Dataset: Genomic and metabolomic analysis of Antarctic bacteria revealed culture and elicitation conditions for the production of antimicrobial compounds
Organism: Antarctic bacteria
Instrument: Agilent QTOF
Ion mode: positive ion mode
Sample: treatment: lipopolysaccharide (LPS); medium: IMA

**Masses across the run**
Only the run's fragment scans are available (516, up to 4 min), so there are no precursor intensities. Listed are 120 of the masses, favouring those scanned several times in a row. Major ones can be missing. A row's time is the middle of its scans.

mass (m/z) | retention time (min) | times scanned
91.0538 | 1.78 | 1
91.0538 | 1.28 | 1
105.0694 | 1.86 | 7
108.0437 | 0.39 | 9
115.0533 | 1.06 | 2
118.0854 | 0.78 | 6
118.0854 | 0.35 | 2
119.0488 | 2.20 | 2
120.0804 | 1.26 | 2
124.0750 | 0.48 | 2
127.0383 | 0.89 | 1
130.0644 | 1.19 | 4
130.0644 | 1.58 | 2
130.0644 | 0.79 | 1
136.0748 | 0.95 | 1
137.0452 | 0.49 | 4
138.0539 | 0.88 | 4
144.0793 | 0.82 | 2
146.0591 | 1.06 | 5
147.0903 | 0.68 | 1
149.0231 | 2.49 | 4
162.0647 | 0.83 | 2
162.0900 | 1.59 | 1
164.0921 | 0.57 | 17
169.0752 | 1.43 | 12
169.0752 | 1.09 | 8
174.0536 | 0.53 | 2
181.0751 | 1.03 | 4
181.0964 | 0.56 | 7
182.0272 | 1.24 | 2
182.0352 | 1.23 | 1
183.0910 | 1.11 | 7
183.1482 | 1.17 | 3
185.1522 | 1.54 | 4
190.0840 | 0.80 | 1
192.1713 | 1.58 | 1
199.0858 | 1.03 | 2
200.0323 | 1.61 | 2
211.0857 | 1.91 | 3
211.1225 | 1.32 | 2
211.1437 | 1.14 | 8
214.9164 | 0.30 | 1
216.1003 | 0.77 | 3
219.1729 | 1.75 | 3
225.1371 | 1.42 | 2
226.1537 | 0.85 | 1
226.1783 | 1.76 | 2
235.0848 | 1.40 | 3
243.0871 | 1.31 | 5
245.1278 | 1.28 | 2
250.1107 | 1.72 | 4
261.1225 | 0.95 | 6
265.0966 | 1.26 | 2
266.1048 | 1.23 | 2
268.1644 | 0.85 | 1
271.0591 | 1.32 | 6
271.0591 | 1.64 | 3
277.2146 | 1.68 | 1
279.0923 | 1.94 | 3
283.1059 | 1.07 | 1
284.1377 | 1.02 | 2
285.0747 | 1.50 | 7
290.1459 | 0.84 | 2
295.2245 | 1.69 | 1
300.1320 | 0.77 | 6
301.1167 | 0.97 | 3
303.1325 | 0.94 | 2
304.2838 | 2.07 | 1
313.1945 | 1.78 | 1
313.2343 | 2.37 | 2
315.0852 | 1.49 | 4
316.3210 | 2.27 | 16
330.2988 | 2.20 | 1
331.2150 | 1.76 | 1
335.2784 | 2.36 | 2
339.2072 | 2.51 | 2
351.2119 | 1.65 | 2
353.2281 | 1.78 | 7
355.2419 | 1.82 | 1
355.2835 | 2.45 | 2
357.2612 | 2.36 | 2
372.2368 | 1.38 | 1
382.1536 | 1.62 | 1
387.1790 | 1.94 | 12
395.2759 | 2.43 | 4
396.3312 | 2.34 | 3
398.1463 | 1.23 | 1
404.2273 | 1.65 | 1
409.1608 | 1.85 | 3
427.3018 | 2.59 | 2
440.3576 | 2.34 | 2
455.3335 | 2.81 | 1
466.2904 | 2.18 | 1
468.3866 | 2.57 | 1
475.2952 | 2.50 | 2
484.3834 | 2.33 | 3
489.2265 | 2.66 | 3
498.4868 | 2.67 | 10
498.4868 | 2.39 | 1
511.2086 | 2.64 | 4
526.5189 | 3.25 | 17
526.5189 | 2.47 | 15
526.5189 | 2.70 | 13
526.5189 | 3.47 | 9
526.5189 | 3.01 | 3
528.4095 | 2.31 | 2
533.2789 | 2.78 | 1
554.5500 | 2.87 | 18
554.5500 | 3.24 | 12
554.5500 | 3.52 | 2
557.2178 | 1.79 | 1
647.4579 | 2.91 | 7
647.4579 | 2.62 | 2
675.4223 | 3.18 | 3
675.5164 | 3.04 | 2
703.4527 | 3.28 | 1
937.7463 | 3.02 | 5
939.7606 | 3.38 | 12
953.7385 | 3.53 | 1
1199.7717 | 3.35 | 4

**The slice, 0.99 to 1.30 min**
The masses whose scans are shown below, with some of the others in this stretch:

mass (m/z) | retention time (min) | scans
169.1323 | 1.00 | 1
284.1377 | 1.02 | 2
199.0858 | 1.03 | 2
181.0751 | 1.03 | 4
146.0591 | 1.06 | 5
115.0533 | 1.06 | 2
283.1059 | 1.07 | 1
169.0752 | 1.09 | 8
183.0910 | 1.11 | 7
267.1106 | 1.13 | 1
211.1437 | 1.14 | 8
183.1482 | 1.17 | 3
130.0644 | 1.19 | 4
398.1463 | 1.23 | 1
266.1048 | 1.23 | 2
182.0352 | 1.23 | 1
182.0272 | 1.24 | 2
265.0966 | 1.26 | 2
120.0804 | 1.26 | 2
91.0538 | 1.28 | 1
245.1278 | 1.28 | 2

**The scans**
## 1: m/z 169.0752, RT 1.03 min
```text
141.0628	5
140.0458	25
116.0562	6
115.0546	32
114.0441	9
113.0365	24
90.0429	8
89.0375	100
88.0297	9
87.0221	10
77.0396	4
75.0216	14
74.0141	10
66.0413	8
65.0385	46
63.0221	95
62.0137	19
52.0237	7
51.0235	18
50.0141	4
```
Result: [M+H]+ of C11H8N2; best candidate, uncertain: Norharman, c1ccc2c(c1)[nH]c1cnccc12.
Peaks:
115.0546: C9H7+
89.0375: C7H5+
77.0396: C6H5+
65.0385: C5H5+
63.0221: C5H3+
51.0235: C4H3+
Ranked candidates for C11H8N2 [M+H]+:
53% Norharman, c1ccc2c(c1)[nH]c1cnccc12
4% C1=Cc2c[nH]c3cccc(c23)C=N1
43% something else

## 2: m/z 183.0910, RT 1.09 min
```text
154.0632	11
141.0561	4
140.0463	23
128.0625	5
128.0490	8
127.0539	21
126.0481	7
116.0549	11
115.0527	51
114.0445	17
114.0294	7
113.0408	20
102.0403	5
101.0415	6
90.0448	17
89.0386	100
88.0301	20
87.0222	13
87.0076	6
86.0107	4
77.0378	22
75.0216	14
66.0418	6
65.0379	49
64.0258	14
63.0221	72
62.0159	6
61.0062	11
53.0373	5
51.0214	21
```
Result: [M+H]+ of C12H10N2; best candidate, uncertain: Harman, Cc1nccc2c1[nH]c1ccccc12.
Peaks:
154.0632: C11H8N+
128.0490: C9H6N+
127.0539: C10H7+
115.0527: C9H7+
89.0386: C7H5+
77.0378: C6H5+
65.0379: C5H5+
63.0221: C5H3+
53.0373: C4H5+
51.0214: C4H3+
Ranked candidates for C12H10N2 [M+H]+:
54% Harman, Cc1nccc2c1[nH]c1ccccc12
3% Marinoquinoline A, Cc1nc2ccccc2c2cc[nH]c12
43% something else

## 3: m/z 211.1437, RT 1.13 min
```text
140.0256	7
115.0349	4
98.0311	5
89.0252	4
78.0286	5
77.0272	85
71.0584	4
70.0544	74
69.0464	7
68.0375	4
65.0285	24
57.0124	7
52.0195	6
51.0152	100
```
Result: Tentative composition C11H19N2O2+. A better scan would help confirm this. Much of the strong signal is not assigned to this ion.

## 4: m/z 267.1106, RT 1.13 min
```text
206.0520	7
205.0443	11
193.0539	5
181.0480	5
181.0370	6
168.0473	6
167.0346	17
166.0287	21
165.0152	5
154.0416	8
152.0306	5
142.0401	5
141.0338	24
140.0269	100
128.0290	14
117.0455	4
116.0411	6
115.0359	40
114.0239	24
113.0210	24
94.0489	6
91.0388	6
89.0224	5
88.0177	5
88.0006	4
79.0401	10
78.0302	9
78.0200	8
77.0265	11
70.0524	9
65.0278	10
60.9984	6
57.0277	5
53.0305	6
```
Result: Tentative composition C14H16N2NaO2+. This ion alone may not settle the call.

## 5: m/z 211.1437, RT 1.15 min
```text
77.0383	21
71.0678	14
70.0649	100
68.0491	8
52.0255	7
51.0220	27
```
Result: [M+H]+ of C11H18N2O2; a weak lead is Cyclo(proline-leucine), CC(C)CC1NC(=O)C2CCCN2C1=O or something close to it.
Peaks:
77.0383: C6H5+
70.0649: C4H8N+
68.0491: C4H6N+
51.0220: C4H3+

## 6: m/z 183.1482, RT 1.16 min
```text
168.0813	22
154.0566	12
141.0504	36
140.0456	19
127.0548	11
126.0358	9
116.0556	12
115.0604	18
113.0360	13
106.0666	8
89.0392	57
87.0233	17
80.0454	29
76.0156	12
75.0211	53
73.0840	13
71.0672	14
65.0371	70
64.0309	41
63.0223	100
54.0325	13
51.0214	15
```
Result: Ion C10H19N2O+, likely [M+H]+ of C10H18N2O; structure open. A better scan would help confirm this.
Peaks:
89.0392: C7H5+
65.0371: C5H5+
63.0223: C5H3+
54.0325: C3H4N+
51.0214: C4H3+

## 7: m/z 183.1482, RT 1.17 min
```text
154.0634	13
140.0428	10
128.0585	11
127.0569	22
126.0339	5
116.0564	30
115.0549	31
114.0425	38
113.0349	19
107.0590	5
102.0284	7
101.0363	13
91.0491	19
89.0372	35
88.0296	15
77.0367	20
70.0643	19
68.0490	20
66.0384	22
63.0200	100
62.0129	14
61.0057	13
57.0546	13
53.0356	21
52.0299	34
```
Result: Tentative composition C10H19N2O+. A better scan would help confirm this. Much of the strong signal is not assigned to this ion.

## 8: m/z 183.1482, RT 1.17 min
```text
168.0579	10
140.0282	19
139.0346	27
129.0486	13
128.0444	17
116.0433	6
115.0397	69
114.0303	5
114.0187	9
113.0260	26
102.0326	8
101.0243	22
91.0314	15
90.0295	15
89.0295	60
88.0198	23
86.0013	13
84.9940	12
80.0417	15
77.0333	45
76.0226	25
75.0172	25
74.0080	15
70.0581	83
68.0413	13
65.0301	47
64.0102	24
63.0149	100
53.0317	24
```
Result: Tentative composition C10H19N2O+. A better scan would help confirm this. Much of the strong signal is not assigned to this ion.

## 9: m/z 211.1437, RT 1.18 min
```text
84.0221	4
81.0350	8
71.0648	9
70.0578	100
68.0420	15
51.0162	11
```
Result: The ion is C11H19N2O2+. A better scan would help confirm this. Much of the strong signal is not assigned to this ion.

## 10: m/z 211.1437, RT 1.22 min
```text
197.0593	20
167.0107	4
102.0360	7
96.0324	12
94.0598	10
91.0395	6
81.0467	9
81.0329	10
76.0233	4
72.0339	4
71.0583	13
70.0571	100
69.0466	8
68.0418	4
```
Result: Tentative composition C11H19N2O2+. A better scan would help confirm this. Much of the strong signal is not assigned to this ion.

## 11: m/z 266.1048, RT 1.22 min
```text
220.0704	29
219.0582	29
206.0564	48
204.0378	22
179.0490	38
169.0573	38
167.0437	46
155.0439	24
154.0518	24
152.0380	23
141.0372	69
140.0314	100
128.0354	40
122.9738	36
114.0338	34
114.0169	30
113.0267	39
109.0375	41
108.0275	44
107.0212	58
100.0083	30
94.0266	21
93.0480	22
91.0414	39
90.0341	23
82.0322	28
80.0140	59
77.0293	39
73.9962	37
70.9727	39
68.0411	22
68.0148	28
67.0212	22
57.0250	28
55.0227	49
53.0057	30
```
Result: Low-mass fragments fit 90.0341 C6H4N+, 80.0140 C4H2NO+.

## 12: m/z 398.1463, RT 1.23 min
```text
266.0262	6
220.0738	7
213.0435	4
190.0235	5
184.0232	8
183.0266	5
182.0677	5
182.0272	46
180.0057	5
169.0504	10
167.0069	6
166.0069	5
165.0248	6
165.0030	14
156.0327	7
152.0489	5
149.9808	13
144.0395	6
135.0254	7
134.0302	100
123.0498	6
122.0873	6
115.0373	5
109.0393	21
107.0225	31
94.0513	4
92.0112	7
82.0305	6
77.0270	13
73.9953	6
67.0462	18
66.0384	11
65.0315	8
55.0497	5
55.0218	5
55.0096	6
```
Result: Ion C16H24N5O5S+, likely [M+H]+ of C16H23N5O5S; structure open. Likely class: Purine nucleosides. A better scan would help confirm this.
Peaks:
182.0677: C6H8N5O2+
182.0272: C8H8NO2S+
144.0395: C4H6N3O3+
135.0254: C8H7S+
109.0393: C5H5N2O+
Ranked candidates for C16H23N5O5S [M+H]+:
10% 2-Methylthioribosyl-trans-zeatin, CSc1nc(NCC=C(C)CO)c2ncn(C3OC(CO)C(O)C3O)c2n1
3% C=C(C)CC(O)Nc1nc(SC)nc2c1ncn2C1OC(CO)C(O)C1O
87% something else

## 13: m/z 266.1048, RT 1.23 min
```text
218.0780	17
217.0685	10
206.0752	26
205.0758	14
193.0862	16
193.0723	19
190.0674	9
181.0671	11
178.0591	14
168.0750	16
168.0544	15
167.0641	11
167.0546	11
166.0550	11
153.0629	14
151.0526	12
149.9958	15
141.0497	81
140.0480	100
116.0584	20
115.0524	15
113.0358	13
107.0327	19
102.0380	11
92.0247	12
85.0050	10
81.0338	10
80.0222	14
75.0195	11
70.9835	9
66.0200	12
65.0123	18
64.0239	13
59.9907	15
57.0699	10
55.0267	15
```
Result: Low-mass fragments fit 57.0699 C4H9+.

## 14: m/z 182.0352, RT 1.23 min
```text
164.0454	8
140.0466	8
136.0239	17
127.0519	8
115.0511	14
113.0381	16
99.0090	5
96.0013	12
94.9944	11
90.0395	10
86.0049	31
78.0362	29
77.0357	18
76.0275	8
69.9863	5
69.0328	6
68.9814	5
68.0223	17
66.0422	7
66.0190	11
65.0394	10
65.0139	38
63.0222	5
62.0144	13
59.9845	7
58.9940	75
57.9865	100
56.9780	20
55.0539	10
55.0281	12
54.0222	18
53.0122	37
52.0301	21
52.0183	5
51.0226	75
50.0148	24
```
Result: Low-mass fragments fit 55.0539 C4H7+, 53.0122 C2HN2+.

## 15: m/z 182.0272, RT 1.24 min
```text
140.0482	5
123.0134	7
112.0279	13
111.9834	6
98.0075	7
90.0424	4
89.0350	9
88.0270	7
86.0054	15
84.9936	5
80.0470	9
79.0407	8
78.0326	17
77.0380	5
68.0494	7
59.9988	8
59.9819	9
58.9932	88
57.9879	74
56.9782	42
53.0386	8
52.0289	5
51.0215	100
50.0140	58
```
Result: Tentative composition C8H8NO2S+. A better scan would help confirm this.
Peaks:
111.9834: C4H2NOS+
86.0054: C3H4NS+
78.0326: C5H4N+
77.0380: C6H5+
68.0494: C4H6N+
58.9932: C2H3S+
56.9782: C2HS+
53.0386: C4H5+
51.0215: C4H3+

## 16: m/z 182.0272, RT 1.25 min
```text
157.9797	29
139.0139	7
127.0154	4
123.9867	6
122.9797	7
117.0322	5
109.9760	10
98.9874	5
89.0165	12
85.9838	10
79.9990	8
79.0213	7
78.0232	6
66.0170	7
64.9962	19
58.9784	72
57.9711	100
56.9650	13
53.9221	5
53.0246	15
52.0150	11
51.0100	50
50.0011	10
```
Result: Tentative composition C8H8NO2S+. A better scan would help confirm this. Much of the strong signal is not assigned to this ion.

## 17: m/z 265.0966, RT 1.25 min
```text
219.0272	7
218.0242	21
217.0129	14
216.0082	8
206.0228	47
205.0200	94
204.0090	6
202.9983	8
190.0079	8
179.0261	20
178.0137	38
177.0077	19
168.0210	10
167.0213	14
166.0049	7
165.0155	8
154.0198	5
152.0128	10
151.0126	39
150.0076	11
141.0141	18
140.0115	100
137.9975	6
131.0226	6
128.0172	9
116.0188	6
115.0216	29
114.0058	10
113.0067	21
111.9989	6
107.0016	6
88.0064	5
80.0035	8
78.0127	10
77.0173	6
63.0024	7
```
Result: Tentative composition C16H13N2O2+. A better scan would help confirm this. Much of the strong signal is not assigned to this ion.

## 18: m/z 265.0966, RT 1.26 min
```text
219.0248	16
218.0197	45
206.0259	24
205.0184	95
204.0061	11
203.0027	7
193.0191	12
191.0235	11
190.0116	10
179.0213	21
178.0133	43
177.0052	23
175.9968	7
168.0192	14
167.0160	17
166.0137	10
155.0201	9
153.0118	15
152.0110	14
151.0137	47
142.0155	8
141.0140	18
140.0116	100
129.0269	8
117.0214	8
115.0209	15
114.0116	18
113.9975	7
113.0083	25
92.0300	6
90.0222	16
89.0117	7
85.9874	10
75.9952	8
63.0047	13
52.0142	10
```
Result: Tentative composition C16H13N2O2+. A better scan would help confirm this. Much of the strong signal is not assigned to this ion.

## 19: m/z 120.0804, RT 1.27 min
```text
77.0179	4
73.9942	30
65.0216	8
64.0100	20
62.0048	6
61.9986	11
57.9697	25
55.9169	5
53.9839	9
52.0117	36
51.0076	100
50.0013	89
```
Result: The ion is C8H10N+. A better scan would help confirm this. Much of the strong signal is not assigned to this ion.

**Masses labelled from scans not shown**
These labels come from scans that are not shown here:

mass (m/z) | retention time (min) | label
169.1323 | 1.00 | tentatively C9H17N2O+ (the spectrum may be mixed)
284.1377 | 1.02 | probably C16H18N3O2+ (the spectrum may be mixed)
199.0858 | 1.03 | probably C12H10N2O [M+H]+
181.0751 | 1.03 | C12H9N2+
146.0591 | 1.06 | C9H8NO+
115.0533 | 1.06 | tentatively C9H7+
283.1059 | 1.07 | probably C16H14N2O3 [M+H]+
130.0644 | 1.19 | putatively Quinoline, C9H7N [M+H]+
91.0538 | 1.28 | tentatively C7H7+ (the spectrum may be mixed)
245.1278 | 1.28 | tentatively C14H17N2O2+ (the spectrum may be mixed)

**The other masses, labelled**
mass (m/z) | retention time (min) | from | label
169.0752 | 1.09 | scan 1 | tentatively Norharman, C11H8N2 [M+H]+
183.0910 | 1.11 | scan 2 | tentatively Harman, C12H10N2 [M+H]+
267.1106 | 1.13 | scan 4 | tentatively C14H16N2NaO2+
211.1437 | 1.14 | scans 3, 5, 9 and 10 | tentatively Cyclo(proline-leucine) or an isomer, C11H18N2O2 [M+H]+
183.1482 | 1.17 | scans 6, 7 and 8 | probably C10H18N2O [M+H]+
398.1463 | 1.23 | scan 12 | probably C16H23N5O5S [M+H]+
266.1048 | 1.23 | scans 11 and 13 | unassigned
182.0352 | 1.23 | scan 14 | unassigned
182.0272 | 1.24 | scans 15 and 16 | tentatively C8H8NO2S+
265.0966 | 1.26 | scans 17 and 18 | tentatively C16H13N2O2+ (the spectrum may be mixed)
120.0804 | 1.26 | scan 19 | probably C8H10N+ (the spectrum may be mixed)